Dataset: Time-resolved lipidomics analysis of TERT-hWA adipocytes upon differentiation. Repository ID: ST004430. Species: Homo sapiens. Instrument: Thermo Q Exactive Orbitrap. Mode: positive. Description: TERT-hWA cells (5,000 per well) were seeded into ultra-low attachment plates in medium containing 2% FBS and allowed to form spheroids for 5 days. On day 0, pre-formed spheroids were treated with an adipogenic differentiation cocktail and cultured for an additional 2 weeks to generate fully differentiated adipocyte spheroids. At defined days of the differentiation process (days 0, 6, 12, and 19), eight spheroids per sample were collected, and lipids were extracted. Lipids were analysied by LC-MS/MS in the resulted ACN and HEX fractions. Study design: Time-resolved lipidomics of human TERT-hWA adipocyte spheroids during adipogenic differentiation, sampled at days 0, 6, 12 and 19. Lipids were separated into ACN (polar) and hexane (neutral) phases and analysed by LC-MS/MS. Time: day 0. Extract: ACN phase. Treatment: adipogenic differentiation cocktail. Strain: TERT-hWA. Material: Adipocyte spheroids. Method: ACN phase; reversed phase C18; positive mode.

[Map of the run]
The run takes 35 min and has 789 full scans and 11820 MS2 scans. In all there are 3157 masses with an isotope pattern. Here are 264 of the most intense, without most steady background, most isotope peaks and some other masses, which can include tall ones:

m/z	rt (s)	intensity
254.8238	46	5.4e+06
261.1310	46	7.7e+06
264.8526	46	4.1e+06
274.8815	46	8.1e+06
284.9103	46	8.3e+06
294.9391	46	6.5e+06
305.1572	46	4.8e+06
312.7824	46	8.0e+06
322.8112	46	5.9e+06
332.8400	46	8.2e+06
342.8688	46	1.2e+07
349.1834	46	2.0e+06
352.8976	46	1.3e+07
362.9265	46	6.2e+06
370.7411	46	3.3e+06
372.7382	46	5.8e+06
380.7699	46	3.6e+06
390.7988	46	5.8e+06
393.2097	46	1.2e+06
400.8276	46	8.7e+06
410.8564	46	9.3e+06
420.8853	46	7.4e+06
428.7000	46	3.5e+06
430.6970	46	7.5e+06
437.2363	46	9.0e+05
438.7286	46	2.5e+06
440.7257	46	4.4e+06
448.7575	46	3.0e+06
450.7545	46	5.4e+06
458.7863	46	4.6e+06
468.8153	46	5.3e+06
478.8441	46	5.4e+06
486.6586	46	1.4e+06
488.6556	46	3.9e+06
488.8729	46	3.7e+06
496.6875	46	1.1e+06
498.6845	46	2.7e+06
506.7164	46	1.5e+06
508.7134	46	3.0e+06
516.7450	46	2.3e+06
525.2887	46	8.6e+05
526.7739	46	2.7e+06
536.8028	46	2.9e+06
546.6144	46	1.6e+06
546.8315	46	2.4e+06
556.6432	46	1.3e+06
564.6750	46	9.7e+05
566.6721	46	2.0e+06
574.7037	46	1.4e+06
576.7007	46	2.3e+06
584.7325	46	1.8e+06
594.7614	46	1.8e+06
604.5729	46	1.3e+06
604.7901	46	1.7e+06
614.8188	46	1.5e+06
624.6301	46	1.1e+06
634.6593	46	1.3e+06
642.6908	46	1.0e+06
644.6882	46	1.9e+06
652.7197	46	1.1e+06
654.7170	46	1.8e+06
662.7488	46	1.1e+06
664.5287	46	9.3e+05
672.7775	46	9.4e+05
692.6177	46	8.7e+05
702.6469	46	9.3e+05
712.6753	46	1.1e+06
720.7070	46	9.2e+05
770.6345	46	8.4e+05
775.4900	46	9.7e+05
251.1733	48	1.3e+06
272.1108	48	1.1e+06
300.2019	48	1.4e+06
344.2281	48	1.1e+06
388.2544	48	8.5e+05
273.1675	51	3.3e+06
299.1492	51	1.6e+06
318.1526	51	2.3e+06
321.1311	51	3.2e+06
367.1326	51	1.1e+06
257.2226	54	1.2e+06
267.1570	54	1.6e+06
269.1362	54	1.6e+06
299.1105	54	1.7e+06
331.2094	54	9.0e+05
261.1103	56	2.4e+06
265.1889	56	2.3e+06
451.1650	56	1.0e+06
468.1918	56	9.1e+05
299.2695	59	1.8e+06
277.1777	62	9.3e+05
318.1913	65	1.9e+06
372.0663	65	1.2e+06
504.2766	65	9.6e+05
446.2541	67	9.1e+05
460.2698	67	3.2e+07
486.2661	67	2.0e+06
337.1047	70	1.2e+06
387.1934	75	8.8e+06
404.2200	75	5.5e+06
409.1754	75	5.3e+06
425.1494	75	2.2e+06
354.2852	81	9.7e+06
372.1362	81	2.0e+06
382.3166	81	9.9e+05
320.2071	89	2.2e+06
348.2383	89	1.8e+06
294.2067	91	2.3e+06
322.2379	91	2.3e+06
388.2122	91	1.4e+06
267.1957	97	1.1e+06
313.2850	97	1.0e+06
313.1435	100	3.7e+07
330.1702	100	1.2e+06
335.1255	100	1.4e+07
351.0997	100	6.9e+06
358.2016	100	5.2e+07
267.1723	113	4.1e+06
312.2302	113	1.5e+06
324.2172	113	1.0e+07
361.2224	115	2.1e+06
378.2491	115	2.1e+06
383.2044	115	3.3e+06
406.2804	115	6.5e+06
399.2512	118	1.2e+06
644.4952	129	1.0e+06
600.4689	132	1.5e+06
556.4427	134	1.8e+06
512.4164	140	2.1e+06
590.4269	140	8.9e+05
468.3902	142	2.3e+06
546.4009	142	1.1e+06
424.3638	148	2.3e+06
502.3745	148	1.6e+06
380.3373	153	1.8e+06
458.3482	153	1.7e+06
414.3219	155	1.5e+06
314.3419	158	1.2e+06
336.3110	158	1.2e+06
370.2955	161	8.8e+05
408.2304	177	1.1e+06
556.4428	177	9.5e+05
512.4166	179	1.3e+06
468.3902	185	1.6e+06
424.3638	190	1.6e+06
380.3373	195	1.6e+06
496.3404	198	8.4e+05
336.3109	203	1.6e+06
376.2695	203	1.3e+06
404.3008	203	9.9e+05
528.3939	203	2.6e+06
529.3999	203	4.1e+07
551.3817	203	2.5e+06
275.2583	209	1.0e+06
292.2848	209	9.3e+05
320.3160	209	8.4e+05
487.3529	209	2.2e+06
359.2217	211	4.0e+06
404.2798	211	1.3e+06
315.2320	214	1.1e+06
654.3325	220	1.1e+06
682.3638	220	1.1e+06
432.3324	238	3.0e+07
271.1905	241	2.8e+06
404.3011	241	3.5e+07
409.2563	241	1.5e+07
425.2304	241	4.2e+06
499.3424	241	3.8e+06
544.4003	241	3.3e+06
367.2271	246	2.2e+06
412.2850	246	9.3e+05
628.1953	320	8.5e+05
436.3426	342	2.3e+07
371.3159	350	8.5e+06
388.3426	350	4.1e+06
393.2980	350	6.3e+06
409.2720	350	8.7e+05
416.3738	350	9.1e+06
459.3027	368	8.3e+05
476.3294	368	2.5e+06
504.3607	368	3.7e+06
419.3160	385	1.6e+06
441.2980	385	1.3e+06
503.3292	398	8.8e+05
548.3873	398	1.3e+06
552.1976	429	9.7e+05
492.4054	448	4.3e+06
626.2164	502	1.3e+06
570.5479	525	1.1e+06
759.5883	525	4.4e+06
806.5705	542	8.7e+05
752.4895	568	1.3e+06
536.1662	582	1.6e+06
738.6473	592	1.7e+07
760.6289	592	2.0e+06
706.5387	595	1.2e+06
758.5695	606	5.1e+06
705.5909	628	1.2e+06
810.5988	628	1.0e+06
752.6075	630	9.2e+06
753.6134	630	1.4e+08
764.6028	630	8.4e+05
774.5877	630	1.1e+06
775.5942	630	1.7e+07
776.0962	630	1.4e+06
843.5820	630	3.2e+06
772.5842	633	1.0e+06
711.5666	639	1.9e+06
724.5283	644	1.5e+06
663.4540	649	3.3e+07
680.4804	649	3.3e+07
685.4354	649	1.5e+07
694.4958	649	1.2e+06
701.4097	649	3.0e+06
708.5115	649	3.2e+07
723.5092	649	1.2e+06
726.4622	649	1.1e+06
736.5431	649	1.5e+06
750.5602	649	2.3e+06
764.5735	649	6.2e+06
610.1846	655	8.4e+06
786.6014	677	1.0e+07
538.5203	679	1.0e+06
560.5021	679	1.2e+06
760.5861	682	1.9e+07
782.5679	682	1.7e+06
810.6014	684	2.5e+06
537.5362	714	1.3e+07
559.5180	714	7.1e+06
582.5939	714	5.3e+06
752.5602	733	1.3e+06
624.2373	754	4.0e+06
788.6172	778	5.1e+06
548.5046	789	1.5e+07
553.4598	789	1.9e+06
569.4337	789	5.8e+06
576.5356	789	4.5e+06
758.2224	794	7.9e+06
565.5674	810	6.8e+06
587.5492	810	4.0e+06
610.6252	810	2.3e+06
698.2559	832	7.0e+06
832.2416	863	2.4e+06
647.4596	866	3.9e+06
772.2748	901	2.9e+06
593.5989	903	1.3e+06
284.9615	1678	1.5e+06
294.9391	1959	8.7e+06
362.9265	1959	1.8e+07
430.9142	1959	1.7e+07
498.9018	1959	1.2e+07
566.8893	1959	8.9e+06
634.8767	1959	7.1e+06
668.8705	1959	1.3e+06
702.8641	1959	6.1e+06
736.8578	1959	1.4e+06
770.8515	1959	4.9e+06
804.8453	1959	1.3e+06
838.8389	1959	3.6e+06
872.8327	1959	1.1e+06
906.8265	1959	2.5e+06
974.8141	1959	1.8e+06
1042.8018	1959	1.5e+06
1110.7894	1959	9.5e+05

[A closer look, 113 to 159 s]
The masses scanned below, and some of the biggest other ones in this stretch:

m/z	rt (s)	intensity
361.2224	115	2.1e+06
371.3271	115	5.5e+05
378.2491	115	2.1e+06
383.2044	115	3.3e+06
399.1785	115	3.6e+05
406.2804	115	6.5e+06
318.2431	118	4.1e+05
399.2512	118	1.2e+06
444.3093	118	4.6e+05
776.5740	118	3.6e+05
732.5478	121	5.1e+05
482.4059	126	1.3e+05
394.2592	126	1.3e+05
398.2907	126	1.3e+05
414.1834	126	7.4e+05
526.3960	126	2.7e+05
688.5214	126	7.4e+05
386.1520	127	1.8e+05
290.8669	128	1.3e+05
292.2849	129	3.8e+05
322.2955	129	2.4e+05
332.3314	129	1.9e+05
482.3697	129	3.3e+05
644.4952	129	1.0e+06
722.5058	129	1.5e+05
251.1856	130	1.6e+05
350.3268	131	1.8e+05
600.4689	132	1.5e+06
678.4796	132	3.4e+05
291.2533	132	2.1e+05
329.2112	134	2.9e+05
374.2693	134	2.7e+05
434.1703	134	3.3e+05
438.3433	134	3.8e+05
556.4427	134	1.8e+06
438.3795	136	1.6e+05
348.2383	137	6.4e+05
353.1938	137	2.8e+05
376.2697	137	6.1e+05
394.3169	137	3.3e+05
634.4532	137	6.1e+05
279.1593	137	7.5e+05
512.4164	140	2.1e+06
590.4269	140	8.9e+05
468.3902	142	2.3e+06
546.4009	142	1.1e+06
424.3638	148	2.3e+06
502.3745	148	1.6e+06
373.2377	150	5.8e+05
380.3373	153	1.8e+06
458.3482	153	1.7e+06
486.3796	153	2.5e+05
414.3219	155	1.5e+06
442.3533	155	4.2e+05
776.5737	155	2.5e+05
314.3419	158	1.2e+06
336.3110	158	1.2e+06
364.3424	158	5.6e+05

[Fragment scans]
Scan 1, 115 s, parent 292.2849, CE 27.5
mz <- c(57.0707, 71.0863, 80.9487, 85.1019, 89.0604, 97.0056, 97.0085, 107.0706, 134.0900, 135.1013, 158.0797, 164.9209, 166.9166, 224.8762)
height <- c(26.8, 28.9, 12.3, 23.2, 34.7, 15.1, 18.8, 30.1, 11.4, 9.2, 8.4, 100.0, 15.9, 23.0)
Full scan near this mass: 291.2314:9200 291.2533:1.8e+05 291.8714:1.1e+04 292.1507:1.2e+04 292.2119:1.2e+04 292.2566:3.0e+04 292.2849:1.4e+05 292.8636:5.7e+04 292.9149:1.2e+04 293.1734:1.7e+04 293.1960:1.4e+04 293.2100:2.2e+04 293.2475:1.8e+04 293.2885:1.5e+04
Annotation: Ion C16H38NO3+, likely [M+NH4]+ of C16H34O3; structure open. Some main peaks are unassigned, so the spectrum may be mixed.

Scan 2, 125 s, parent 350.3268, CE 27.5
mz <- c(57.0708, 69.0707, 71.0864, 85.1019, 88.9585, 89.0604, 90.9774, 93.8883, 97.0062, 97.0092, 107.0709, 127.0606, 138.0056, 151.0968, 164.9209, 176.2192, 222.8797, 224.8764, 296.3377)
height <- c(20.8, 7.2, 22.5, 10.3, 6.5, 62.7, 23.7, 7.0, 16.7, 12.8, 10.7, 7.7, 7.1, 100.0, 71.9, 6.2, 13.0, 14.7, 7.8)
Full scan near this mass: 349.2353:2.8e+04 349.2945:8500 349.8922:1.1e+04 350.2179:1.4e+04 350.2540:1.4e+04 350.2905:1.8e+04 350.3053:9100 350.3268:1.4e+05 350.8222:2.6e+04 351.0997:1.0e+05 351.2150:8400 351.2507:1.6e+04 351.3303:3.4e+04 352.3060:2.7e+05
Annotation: Ion C19H44NO4+, likely [M+NH4]+ of C19H40O4; structure open. Confidence 0.91.
Assigned peaks: 57.0708 C4H9+; 69.0707 C5H9+; 71.0864 C5H11+; 85.1019 C6H13+; 107.0709 C4H11O3+; 151.0968 C6H15O4+ (loss of C13H29N)
Chance of each structure for C19H40O4 [M+NH4]+: 2-[2-(2-tridecoxyethoxy)ethoxy]ethanol, CCCCCCCCCCCCCOCCOCCOCCO (0.49); 2-[2-(2-tridecan-2-yloxyethoxy)ethoxy]ethanol, CCCCCCCCCCCC(C)OCCOCCOCCO (0.05); other (0.46)

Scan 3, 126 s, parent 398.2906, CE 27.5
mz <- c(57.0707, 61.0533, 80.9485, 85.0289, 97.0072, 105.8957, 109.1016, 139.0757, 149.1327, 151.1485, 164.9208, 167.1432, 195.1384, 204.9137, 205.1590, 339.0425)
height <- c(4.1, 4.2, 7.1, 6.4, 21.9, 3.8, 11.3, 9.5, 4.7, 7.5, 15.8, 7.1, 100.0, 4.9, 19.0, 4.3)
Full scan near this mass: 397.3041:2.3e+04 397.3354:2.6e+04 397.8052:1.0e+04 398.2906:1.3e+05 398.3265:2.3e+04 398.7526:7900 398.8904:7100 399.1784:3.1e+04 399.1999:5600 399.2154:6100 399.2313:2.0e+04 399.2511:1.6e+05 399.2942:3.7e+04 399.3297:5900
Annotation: The ion is C22H40NO5+. A better scan would help confirm this. Confidence 0.90.
Assigned peaks: 57.0707 C4H9+; 85.0289 C4H5O2+; 109.1016 C8H13+; 139.0757 C8H11O2+; 149.1327 C11H17+; 151.1485 C11H19+; 167.1432 C11H19O+; 195.1384 C12H19O2+; 205.1590 C14H21O+ (loss of C8H19NO4)

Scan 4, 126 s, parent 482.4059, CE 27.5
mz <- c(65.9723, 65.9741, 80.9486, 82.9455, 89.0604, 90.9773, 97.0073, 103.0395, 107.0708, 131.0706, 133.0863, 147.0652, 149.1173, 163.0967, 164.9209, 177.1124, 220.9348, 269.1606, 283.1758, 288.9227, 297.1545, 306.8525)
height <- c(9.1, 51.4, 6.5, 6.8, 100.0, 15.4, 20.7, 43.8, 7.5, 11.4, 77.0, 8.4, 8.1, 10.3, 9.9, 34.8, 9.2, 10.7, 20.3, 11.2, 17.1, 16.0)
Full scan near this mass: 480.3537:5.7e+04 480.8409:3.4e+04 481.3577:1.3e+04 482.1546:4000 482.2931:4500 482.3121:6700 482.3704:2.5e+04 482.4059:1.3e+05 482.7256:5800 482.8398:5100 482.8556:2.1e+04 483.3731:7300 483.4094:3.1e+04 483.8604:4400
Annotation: Ion C25H56NO7+, likely [M+NH4]+ of C25H52O7; structure open. A better scan would help confirm this. Confidence 0.84.
Assigned peaks: 103.0395 C4H7O3+; 107.0708 C4H11O3+; 131.0706 C6H11O3+; 147.0652 C6H11O4+; 149.1173 C7H17O3+; 163.0967 C7H15O4+; 269.1606 C11H25O7+; 283.1758 C12H27O7+ (loss of C13H29N)
Chance of each structure for C25H52O7 [M+NH4]+: CCCCCCCCCCCCCOCCOCCOCCOCCOCCOCCO (0.22); CCCCCCCCCCCC(C)OCCOCCOCCOCCOCCOCCO (in silico) (0.06); other (0.72)

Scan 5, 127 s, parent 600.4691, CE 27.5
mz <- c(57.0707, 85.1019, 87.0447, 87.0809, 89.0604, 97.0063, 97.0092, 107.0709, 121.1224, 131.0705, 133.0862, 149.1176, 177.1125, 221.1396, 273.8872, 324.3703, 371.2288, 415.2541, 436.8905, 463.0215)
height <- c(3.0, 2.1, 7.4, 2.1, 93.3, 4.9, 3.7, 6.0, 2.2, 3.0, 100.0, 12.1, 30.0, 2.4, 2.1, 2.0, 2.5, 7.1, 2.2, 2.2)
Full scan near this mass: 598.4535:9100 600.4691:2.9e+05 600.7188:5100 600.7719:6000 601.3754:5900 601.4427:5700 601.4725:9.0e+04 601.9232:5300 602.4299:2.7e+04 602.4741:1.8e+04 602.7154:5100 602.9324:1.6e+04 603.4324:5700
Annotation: Likely Polidocanol, CCCCCCCCCCCCOCCOCCOCCOCCOCCOCCOCCOCCOCCO or a close isomer (C30H62O10, [M+NH4]+). Confidence 0.85.
Assigned peaks: 87.0447 C4H7O2+; 89.0604 C4H9O2+; 107.0709 C4H11O3+; 133.0862 C6H13O3+; 149.1176 C7H17O3+; 177.1125 C8H17O4+; 415.2541 C18H39O10+ (loss of C12H27N)

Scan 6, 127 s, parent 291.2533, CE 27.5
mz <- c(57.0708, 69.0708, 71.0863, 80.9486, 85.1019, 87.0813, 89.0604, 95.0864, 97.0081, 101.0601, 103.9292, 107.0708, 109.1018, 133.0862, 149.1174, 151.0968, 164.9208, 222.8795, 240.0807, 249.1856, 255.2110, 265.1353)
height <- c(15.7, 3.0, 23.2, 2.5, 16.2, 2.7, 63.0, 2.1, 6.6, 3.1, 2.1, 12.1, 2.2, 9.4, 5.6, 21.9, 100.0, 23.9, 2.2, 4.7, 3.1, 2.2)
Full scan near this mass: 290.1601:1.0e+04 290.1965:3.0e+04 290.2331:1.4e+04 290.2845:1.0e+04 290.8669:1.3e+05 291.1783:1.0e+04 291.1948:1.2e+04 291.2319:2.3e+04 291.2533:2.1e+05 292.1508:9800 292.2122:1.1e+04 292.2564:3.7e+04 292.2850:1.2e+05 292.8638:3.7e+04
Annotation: The ion is C16H35O4+. Confidence 1.00.
Assigned peaks: 57.0708 C4H9+; 71.0863 C5H11+; 85.1019 C6H13+; 107.0708 C4H11O3+ (loss of C12H24O); 149.1174 C7H17O3+ (loss of C9H18O); 151.0968 C6H15O4+ (loss of C10H20)

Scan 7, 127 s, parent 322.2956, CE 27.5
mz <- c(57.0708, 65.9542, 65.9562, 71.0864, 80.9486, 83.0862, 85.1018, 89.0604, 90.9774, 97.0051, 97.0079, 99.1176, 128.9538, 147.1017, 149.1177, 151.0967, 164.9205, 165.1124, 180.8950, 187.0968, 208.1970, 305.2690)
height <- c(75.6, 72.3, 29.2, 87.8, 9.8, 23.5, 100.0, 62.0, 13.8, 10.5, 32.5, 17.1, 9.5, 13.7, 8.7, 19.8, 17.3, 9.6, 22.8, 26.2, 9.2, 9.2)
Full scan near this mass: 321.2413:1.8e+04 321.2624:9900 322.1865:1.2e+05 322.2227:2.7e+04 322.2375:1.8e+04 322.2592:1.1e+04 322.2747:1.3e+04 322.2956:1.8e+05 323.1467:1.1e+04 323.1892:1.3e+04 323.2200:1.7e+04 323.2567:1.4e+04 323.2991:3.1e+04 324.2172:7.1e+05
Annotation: Ion C17H40NO4+, likely [M+NH4]+ of C17H36O4; structure open. Confidence 0.79. The spectrum may be mixed.
Assigned peaks: 57.0708 C4H9+; 71.0864 C5H11+; 83.0862 C6H11+; 85.1018 C6H13+; 99.1176 C7H15+; 147.1017 C7H15O3+; 149.1177 C7H17O3+ (loss of C10H23NO); 151.0967 C6H15O4+ (loss of C11H25N); 165.1124 C7H17O4+ (loss of C10H23N); 305.2690 C17H37O4+ (loss of NH3)
Chance of each structure for C17H36O4 [M+NH4]+: 2-[2-(2-undecoxyethoxy)ethoxy]ethanol, CCCCCCCCCCCOCCOCCOCCO (0.23); 2-[2-[2-(4-methyldecoxy)ethoxy]ethoxy]ethanol, CCCCCCC(C)CCCOCCOCCOCCO (0.09); 2-[2-[2-(8-methyldecoxy)ethoxy]ethoxy]ethanol, CCC(C)CCCCCCCOCCOCCOCCO (0.05); 2-[2-[2-(3-methyldecoxy)ethoxy]ethoxy]ethanol, CCCCCCCC(C)CCOCCOCCOCCO (0.04); other (0.59)

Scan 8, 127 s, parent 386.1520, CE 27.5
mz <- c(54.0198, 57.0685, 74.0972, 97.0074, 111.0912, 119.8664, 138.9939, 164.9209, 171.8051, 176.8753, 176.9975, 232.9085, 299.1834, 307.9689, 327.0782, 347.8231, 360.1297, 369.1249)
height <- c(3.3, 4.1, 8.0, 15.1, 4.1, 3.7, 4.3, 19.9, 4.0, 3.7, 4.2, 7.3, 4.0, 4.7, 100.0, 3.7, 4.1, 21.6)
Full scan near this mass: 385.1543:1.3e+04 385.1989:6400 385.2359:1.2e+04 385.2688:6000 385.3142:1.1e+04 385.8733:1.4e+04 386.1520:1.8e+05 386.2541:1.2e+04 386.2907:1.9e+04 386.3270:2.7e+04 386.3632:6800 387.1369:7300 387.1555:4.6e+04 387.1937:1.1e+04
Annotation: Ion C21H25NO4P+, likely [M+NH4]+ of C21H21O4P; structure open. Another ion of the same compound would help confirm this. Confidence 0.86.
Assigned peaks: 327.0782 C18H16O4P+ (loss of C3H9N); 369.1249 C21H22O4P+ (loss of NH3)

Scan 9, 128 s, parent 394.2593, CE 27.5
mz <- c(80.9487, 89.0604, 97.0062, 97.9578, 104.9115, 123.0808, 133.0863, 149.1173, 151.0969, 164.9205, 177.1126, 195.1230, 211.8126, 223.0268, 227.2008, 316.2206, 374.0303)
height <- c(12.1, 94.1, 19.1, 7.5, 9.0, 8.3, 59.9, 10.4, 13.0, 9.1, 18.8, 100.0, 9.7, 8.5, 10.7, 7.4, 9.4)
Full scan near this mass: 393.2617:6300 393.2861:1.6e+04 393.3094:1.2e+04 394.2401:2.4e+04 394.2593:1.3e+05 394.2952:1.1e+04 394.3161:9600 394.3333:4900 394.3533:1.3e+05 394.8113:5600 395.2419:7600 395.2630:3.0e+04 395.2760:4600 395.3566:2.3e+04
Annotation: Tentative composition C22H36NO5+. A better scan would help confirm this. Confidence 0.69. The spectrum may be mixed.
Assigned peaks: 123.0808 C8H11O+; 149.1173 C7H17O3+; 151.0969 C6H15O4+; 195.1230 C8H19O5+ (loss of C14H17N); 227.2008 C14H27O2+ (loss of C8H9NO3)

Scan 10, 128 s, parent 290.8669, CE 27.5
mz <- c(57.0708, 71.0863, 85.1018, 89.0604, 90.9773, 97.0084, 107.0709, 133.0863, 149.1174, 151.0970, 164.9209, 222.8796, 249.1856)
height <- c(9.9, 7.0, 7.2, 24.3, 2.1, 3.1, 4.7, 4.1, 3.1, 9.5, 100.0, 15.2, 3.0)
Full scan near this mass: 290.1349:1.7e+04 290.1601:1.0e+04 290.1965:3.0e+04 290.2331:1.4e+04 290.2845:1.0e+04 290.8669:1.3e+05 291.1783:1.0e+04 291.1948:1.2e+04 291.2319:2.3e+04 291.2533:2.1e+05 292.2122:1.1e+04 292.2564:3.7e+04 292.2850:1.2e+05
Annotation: Reads as inorganic or metal-containing ion. Confidence 0.80. The spectrum may be mixed.

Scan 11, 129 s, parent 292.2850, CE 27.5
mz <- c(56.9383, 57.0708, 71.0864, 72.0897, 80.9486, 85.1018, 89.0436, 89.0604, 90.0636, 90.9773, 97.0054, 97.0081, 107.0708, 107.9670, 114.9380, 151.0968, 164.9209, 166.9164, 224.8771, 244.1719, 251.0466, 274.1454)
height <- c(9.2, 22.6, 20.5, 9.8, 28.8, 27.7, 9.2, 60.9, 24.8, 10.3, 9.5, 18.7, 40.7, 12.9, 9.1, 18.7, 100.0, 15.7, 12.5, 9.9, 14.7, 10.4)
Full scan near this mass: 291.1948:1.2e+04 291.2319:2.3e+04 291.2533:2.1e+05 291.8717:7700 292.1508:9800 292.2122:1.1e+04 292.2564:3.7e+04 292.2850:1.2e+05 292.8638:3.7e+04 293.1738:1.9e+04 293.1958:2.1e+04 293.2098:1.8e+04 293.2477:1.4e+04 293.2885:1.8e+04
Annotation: Tentative composition C16H38NO3+. Some main peaks are unassigned, so the spectrum may be mixed.

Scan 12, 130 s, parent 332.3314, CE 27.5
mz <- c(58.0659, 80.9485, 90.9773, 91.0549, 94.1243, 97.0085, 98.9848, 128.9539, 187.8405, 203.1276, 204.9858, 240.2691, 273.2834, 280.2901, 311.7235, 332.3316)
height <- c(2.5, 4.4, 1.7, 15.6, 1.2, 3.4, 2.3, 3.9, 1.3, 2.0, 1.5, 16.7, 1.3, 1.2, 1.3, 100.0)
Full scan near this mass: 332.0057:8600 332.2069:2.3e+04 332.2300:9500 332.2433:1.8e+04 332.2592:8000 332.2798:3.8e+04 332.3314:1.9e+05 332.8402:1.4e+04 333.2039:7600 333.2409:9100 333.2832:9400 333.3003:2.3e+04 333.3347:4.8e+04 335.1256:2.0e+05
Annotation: [M]+ of C23H42N; a weak lead is Benzyl-dimethyl-tetradecylammonium, CCCCCCCCCCCCCC[N+](C)(C)Cc1ccccc1 or something close to it. A better scan would help confirm this. Confidence 0.56.
Assigned peaks: 58.0659 C3H8N+; 91.0549 C7H7+; 240.2691 C16H34N+ (loss of C7H8); 332.3316 C23H42N+ precursor
Chance of each structure for C23H42N [M]+: Benzyl-dimethyl-tetradecylammonium, CCCCCCCCCCCCCC[N+](C)(C)Cc1ccccc1 (0.35); other (0.65)

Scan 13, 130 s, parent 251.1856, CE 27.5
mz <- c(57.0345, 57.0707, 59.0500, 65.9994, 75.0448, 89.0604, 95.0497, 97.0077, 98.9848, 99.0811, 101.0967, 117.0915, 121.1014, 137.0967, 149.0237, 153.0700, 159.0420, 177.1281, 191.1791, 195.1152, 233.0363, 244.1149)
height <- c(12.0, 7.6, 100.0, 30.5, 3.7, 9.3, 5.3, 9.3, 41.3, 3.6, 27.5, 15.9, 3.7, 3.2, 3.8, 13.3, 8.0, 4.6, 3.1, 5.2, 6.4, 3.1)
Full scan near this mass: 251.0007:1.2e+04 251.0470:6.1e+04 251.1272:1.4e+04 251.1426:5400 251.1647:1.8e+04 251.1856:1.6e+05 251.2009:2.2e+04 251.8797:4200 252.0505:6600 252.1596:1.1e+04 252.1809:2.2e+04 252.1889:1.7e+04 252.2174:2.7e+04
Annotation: Ion C12H27O5+, likely [M+H]+ of C12H26O5; structure open. Confidence 0.96. Class: Organooxygen compounds.
Assigned peaks: 57.0345 C3H5O+; 57.0707 C4H9+ (loss of C8H18O5); 59.0500 C3H7O+ (loss of C9H20O4); 89.0604 C4H9O2+ (loss of C8H18O3); 95.0497 C6H7O+; 101.0967 C6H13O+ (loss of C6H14O4); 117.0915 C6H13O2+ (loss of C6H14O3)
Chance of each structure for C12H26O5 [M+H]+: Tetrapropylene glycol, CC(O)COC(C)COC(C)COC(C)CO (0.31); 1-[2-[2-(2-hydroxypropoxy)propoxy]propoxy]propan-2-ol, CC(O)COCC(C)OCC(C)OCC(C)O (0.06); 3-[3-[3-(3-hydroxypropoxy)propoxy]propoxy]propan-1-ol, OCCCOCCCOCCCOCCCO (0.05); CC(O)COC(C)COCC(C)OCC(C)O (0.03); other (0.55)

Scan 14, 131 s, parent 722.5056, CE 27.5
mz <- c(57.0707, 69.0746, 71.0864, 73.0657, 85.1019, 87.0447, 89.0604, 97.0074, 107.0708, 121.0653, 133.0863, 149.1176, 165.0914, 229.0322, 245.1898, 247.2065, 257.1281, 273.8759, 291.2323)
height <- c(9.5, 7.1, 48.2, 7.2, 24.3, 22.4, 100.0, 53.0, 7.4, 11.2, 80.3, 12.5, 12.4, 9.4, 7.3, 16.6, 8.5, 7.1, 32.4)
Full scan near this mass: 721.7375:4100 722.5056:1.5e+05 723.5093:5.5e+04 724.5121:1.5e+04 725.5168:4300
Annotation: [M+NH4]+ of C37H68O12; a weak lead is CCCCCCCCCc1ccc(OCCOCCOCCOCCOCCOCCOCCOCCOCCOCCOCCO)cc1 or something close to it. Confidence 0.52. Class: Phenol ethers.
Assigned peaks: 57.0707 C4H9+; 71.0864 C5H11+; 73.0657 C4H9O+; 85.1019 C6H13+; 87.0447 C4H7O2+; 89.0604 C4H9O2+; 107.0708 C4H11O3+; 121.0653 C8H9O+; 133.0863 C6H13O3+; 149.1176 C7H17O3+; 165.0914 C10H13O2+; 245.1898 C17H25O+; 247.2065 C17H27O+; 291.2323 C19H31O2+
Chance of each structure for C37H68O12 [M+NH4]+: CCCCCCCCCc1ccc(OCCOCCOCCOCCOCCOCCOCCOCCOCCOCCOCCO)cc1 (0.37); CCCCCCC(C)(C)c1ccc(OCCOCCOCCOCCOCCOCCOCCOCCOCCOCCOCCO)cc1 (0.11); CCC(C)CCC(CC)c1ccc(OCCOCCOCCOCCOCCOCCOCCOCCOCCOCCOCCO)cc1 (0.06); other (0.46)

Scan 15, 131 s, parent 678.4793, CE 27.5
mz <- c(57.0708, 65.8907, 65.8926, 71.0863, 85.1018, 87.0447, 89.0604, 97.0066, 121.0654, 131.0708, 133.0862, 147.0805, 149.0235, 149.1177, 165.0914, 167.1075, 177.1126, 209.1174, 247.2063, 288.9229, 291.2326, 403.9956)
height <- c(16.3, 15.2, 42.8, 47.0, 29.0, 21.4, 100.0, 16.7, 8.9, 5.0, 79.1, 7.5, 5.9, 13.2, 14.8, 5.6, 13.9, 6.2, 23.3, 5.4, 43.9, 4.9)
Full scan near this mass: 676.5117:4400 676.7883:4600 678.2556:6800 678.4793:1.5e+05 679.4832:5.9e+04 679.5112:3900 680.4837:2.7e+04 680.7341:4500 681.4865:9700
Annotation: Ion C35H68NO11+, likely [M+NH4]+ of C35H64O11; structure open. Confidence 0.95. Class: Phenol ethers.
Assigned peaks: 57.0708 C4H9+; 71.0863 C5H11+; 85.1018 C6H13+; 87.0447 C4H7O2+; 89.0604 C4H9O2+; 121.0654 C8H9O+; 131.0708 C6H11O3+; 133.0862 C6H13O3+; 147.0805 C10H11O+; 149.0235 C8H5O3+; 149.1177 C7H17O3+; 165.0914 C10H13O2+; 167.1075 C10H15O2+; 177.1126 C8H17O4+; 209.1174 C12H17O3+; 247.2063 C17H27O+; 291.2326 C19H31O2+
Chance of each structure for C35H64O11 [M+NH4]+: CCCCCCCCCc1ccc(OCCOCCOCCOCCOCCOCCOCCOCCOCCOCCO)cc1 (0.29); CCCCCCC(C)(C)c1ccc(OCCOCCOCCOCCOCCOCCOCCOCCOCCOCCO)cc1 (0.14); CC(C)C(C)CC(C)(C)c1ccc(OCCOCCOCCOCCOCCOCCOCCOCCOCCOCCO)cc1 (0.06); CC(C)CCCCCCc1ccc(OCCOCCOCCOCCOCCOCCOCCOCCOCCOCCO)cc1 (0.03); other (0.48)

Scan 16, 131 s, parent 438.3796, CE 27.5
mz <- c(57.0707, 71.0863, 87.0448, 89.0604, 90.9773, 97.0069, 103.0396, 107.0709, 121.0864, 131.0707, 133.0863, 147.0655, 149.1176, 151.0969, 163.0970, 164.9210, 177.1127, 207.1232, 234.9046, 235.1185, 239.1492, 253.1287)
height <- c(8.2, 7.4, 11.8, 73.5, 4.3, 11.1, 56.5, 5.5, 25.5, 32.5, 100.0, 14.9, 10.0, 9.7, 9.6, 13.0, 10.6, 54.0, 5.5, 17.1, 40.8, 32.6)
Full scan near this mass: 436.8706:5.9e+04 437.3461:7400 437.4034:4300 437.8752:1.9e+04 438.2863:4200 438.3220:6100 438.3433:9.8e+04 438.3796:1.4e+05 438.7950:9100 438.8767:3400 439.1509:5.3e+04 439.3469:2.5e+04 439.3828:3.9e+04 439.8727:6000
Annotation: Ion C23H52NO6+, likely [M+NH4]+ of C23H48O6; structure open. A better scan would help confirm this. Confidence 0.88.
Assigned peaks: 57.0707 C4H9+; 71.0863 C5H11+; 87.0448 C4H7O2+; 103.0396 C4H7O3+; 107.0709 C4H11O3+; 121.0864 C5H13O3+; 131.0707 C6H11O3+; 147.0655 C6H11O4+; 149.1176 C7H17O3+; 151.0969 C6H15O4+; 163.0970 C7H15O4+; 207.1232 C9H19O5+; 239.1492 C10H23O6+ (loss of C13H29N)
Chance of each structure for C23H48O6 [M+NH4]+: 2-[2-[2-[2-(2-tridecoxyethoxy)ethoxy]ethoxy]ethoxy]ethanol, CCCCCCCCCCCCCOCCOCCOCCOCCOCCO (0.25); CCCCCCCCCCCC(C)OCCOCCOCCOCCOCCO (in silico) (0.04); other (0.71)

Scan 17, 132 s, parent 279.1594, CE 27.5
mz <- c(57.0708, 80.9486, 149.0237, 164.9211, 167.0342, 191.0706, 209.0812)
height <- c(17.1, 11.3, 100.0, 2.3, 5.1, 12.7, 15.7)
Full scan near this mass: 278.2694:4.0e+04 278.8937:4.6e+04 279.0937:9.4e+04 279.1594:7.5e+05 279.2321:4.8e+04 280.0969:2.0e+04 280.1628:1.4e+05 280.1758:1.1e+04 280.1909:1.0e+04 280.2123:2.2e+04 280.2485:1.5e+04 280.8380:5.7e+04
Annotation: Ion C16H23O4+, likely [M+H]+ of C16H22O4; structure open. Confidence 0.95. Class: Benzene and substituted derivatives.
Assigned peaks: 57.0708 C4H9+; 149.0237 C8H5O3+ (loss of C8H18O); 167.0342 C8H7O4+ (loss of C8H16); 191.0706 C11H11O3+ (loss of C5H12O); 209.0812 C11H13O4+ (loss of C5H10)
Chance of each structure for C16H22O4 [M+H]+: 2-O-pentan-2-yl 1-O-propyl benzene-1,2-dicarboxylate, CCCOC(=O)c1ccccc1C(=O)OC(C)CCC (0.06); Dibutyl phthalate, CCCCOC(=O)c1ccccc1C(=O)OCCCC (0.04); Diisobutyl phthalate, CC(C)COC(=O)c1ccccc1C(=O)OCC(C)C (0.03); other (0.87)

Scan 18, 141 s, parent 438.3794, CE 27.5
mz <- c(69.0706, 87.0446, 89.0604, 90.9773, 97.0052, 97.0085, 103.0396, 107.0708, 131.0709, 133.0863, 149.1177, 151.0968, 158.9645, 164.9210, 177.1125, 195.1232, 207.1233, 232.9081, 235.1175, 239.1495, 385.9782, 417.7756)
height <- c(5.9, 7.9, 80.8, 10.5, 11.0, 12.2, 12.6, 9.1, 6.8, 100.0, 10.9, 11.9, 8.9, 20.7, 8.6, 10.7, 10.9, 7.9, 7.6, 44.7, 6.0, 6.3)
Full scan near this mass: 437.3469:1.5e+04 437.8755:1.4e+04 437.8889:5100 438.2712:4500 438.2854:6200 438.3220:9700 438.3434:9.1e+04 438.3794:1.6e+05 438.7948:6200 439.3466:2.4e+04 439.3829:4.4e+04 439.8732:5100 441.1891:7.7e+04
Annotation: Ion C23H52NO6+, likely [M+NH4]+ of C23H48O6; structure open. Confidence 0.91. Class: Organooxygen compounds.
Assigned peaks: 69.0706 C5H9+; 87.0446 C4H7O2+; 103.0396 C4H7O3+; 107.0708 C4H11O3+; 131.0709 C6H11O3+; 149.1177 C7H17O3+; 151.0968 C6H15O4+; 195.1232 C8H19O5+; 207.1233 C9H19O5+; 239.1495 C10H23O6+ (loss of C13H29N)
Chance of each structure for C23H48O6 [M+NH4]+: 2-[2-[2-[2-(2-tridecoxyethoxy)ethoxy]ethoxy]ethoxy]ethanol, CCCCCCCCCCCCCOCCOCCOCCOCCOCCO (0.31); CCCCCCCCCCCC(C)OCCOCCOCCOCCOCCO (in silico) (0.05); other (0.64)

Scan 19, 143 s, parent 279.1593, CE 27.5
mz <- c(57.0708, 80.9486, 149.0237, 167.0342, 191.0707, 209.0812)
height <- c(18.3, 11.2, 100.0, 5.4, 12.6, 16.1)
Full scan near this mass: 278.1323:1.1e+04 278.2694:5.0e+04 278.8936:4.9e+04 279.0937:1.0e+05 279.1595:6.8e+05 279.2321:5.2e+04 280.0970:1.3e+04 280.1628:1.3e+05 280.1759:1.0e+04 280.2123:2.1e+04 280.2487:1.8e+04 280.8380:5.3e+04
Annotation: Ion C16H23O4+, likely [M+H]+ of C16H22O4; structure open. Confidence 0.95.
Assigned peaks: 57.0708 C4H9+; 149.0237 C8H5O3+ (loss of C8H18O); 167.0342 C8H7O4+ (loss of C8H16); 191.0707 C11H11O3+ (loss of C5H12O); 209.0812 C11H13O4+ (loss of C5H10)
Chance of each structure for C16H22O4 [M+H]+: 2-O-pentan-2-yl 1-O-propyl benzene-1,2-dicarboxylate, CCCOC(=O)c1ccccc1C(=O)OC(C)CCC (0.06); Dibutyl phthalate, CCCCOC(=O)c1ccccc1C(=O)OCCCC (0.04); Diisobutyl phthalate, CC(C)COC(=O)c1ccccc1C(=O)OCC(C)C (0.03); other (0.87)

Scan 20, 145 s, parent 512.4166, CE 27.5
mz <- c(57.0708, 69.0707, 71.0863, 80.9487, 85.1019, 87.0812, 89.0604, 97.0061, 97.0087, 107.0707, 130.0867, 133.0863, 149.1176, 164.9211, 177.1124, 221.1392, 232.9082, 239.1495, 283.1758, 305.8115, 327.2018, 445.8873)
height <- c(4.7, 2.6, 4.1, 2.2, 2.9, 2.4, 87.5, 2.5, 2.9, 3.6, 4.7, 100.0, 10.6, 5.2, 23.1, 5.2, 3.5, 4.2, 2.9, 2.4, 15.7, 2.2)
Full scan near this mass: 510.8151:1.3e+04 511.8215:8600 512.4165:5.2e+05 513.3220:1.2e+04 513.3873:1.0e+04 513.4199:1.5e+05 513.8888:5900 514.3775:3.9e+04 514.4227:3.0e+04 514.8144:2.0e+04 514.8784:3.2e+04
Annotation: Ion C26H58NO8+, likely [M+NH4]+ of C26H54O8; structure open. Confidence 0.93. Class: Organooxygen compounds.
Assigned peaks: 57.0708 C4H9+; 71.0863 C5H11+; 89.0604 C4H9O2+; 133.0863 C6H13O3+; 149.1176 C7H17O3+; 177.1124 C8H17O4+; 221.1392 C10H21O5+; 239.1495 C10H23O6+; 327.2018 C14H31O8+ (loss of C12H27N)
Chance of each structure for C26H54O8 [M+NH4]+: Dodecylheptaglycol, CCCCCCCCCCCCOCCOCCOCCOCCOCCOCCOCCO (0.32); CCCCCCCCCCC(C)OCCOCCOCCOCCOCCOCCOCCO (in silico) (0.04); other (0.64)

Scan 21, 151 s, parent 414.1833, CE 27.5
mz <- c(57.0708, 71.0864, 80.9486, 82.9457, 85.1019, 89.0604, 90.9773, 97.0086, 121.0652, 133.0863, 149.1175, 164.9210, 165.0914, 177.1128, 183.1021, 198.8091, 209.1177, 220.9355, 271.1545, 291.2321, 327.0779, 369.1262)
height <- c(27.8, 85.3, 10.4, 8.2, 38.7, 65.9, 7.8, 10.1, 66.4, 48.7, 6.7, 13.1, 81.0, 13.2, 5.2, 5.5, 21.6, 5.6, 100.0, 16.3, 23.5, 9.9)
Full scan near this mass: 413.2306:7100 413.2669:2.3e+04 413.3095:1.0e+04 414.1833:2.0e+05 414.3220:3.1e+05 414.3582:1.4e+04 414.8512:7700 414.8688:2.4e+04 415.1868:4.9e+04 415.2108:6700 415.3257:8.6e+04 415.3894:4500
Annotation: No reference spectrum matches. No formula scored well. By mass alone: 165.0914 C10H13O2+, 149.1175 C7H17O3+, 133.0863 C6H13O3+, 121.0652 C8H9O+, 89.0604 C4H9O2+. The spectrum may be mixed.

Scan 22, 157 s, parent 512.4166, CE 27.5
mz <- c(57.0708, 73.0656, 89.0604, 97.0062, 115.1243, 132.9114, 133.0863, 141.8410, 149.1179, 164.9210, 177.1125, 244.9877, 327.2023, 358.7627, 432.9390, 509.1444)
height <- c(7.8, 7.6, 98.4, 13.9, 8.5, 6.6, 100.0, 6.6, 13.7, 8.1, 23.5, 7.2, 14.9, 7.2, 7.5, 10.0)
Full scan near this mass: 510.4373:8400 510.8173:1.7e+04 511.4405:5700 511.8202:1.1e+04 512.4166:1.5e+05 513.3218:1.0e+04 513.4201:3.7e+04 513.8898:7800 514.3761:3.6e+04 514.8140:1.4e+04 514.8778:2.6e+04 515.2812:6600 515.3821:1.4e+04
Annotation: Ion C26H58NO8+, likely [M+NH4]+ of C26H54O8; structure open. Confidence 0.91.
Assigned peaks: 57.0708 C4H9+; 73.0656 C4H9O+; 89.0604 C4H9O2+; 133.0863 C6H13O3+; 149.1179 C7H17O3+; 177.1125 C8H17O4+; 327.2023 C14H31O8+ (loss of C12H27N)
Chance of each structure for C26H54O8 [M+NH4]+: Dodecylheptaglycol, CCCCCCCCCCCCOCCOCCOCCOCCOCCOCCOCCO (0.32); CCCCCCCCCCC(C)OCCOCCOCCOCCOCCOCCOCCO (in silico) (0.04); other (0.64)

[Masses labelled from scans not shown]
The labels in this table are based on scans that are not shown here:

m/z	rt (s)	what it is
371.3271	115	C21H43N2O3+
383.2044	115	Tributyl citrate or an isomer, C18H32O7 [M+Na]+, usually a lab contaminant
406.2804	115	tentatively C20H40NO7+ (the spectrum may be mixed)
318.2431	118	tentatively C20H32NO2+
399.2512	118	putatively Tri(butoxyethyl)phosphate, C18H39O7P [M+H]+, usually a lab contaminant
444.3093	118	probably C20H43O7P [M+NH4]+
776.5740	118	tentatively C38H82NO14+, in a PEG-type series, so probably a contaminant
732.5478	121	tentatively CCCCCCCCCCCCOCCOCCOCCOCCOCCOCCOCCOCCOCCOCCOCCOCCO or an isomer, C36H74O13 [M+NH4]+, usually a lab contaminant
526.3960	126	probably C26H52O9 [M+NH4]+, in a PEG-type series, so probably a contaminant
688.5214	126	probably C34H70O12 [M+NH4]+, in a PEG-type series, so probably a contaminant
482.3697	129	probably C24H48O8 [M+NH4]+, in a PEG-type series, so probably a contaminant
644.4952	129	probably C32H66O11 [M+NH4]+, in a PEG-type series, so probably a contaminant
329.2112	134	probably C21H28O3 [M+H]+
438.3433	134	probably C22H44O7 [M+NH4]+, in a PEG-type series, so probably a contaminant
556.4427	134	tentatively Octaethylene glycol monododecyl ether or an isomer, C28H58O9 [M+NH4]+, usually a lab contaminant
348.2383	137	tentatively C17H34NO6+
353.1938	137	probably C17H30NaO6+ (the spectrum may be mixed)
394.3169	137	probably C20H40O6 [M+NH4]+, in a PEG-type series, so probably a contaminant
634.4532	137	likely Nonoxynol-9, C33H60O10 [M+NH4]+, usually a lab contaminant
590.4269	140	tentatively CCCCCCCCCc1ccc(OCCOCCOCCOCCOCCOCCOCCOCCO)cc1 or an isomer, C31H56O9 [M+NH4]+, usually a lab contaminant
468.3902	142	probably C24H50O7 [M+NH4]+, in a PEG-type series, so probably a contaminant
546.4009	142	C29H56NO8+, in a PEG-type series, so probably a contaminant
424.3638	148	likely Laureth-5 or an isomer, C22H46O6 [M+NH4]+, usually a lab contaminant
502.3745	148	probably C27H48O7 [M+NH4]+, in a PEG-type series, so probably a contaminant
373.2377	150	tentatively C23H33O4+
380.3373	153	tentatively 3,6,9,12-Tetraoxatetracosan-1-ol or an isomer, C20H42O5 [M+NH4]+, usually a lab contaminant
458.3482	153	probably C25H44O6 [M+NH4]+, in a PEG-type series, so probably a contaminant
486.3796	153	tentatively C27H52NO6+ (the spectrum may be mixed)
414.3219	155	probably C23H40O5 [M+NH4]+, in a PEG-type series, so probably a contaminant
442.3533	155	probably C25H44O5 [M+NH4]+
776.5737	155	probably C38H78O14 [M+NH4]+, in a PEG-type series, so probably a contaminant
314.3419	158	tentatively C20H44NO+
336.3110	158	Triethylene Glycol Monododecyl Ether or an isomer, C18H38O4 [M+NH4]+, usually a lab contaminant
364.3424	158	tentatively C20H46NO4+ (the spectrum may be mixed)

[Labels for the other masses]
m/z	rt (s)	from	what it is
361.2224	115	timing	probably [M+H]+ of the molecule that gives 383.2044 (Tributyl citrate or an isomer), usually a lab contaminant
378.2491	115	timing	probably [M+NH4]+ of the molecule that gives 383.2044 (Tributyl citrate or an isomer), usually a lab contaminant
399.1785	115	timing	probably [M+K]+ of the molecule that gives 383.2044 (Tributyl citrate or an isomer), usually a lab contaminant
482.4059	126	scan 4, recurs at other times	probably C25H52O7 [M+NH4]+ (perhaps background, or a peak's tail)
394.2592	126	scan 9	tentatively C22H36NO5+ (the spectrum may be mixed)
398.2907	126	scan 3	probably C22H40NO5+
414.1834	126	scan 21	unknown
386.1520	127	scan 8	probably C21H21O4P [M+NH4]+
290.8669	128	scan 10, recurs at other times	probably an inorganic or metal-containing ion (perhaps background, or a peak's tail)
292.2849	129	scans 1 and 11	probably C16H34O3 [M+NH4]+ (the spectrum may be mixed)
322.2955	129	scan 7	probably C17H36O4 [M+NH4]+ (the spectrum may be mixed)
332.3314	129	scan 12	tentatively Benzyl-dimethyl-tetradecylammonium or an isomer, C23H42N [M]+, usually a lab contaminant
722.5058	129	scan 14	tentatively CCCCCCCCCc1ccc(OCCOCCOCCOCCOCCOCCOCCOCCOCCOCCOCCO)cc1 or an isomer, C37H68O12 [M+NH4]+, usually a lab contaminant
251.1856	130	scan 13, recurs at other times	probably C12H26O5 [M+H]+ (perhaps background, or a peak's tail)
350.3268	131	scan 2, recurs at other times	probably C19H40O4 [M+NH4]+ (perhaps background, or a peak's tail)
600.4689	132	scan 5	likely Polidocanol or an isomer, C30H62O10 [M+NH4]+, usually a lab contaminant
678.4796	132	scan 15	probably C35H64O11 [M+NH4]+, in a PEG-type series, so probably a contaminant
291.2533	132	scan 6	C16H35O4+
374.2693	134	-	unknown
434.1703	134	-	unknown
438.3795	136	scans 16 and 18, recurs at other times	probably C23H48O6 [M+NH4]+ (perhaps background, or a peak's tail)
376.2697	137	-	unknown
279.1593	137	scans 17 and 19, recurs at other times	probably C16H22O4 [M+H]+ (perhaps background, or a peak's tail)
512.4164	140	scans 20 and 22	probably C26H54O8 [M+NH4]+, in a PEG-type series, so probably a contaminant

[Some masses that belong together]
- At 115 s, 4 masses probably come from one molecule, Tributyl citrate or an isomer (C18H32O7), usually a lab contaminant: 383.2044 [M+Na]+, 361.2224 [M+H]+, 378.2491 [M+NH4]+ and 399.1785 [M+K]+.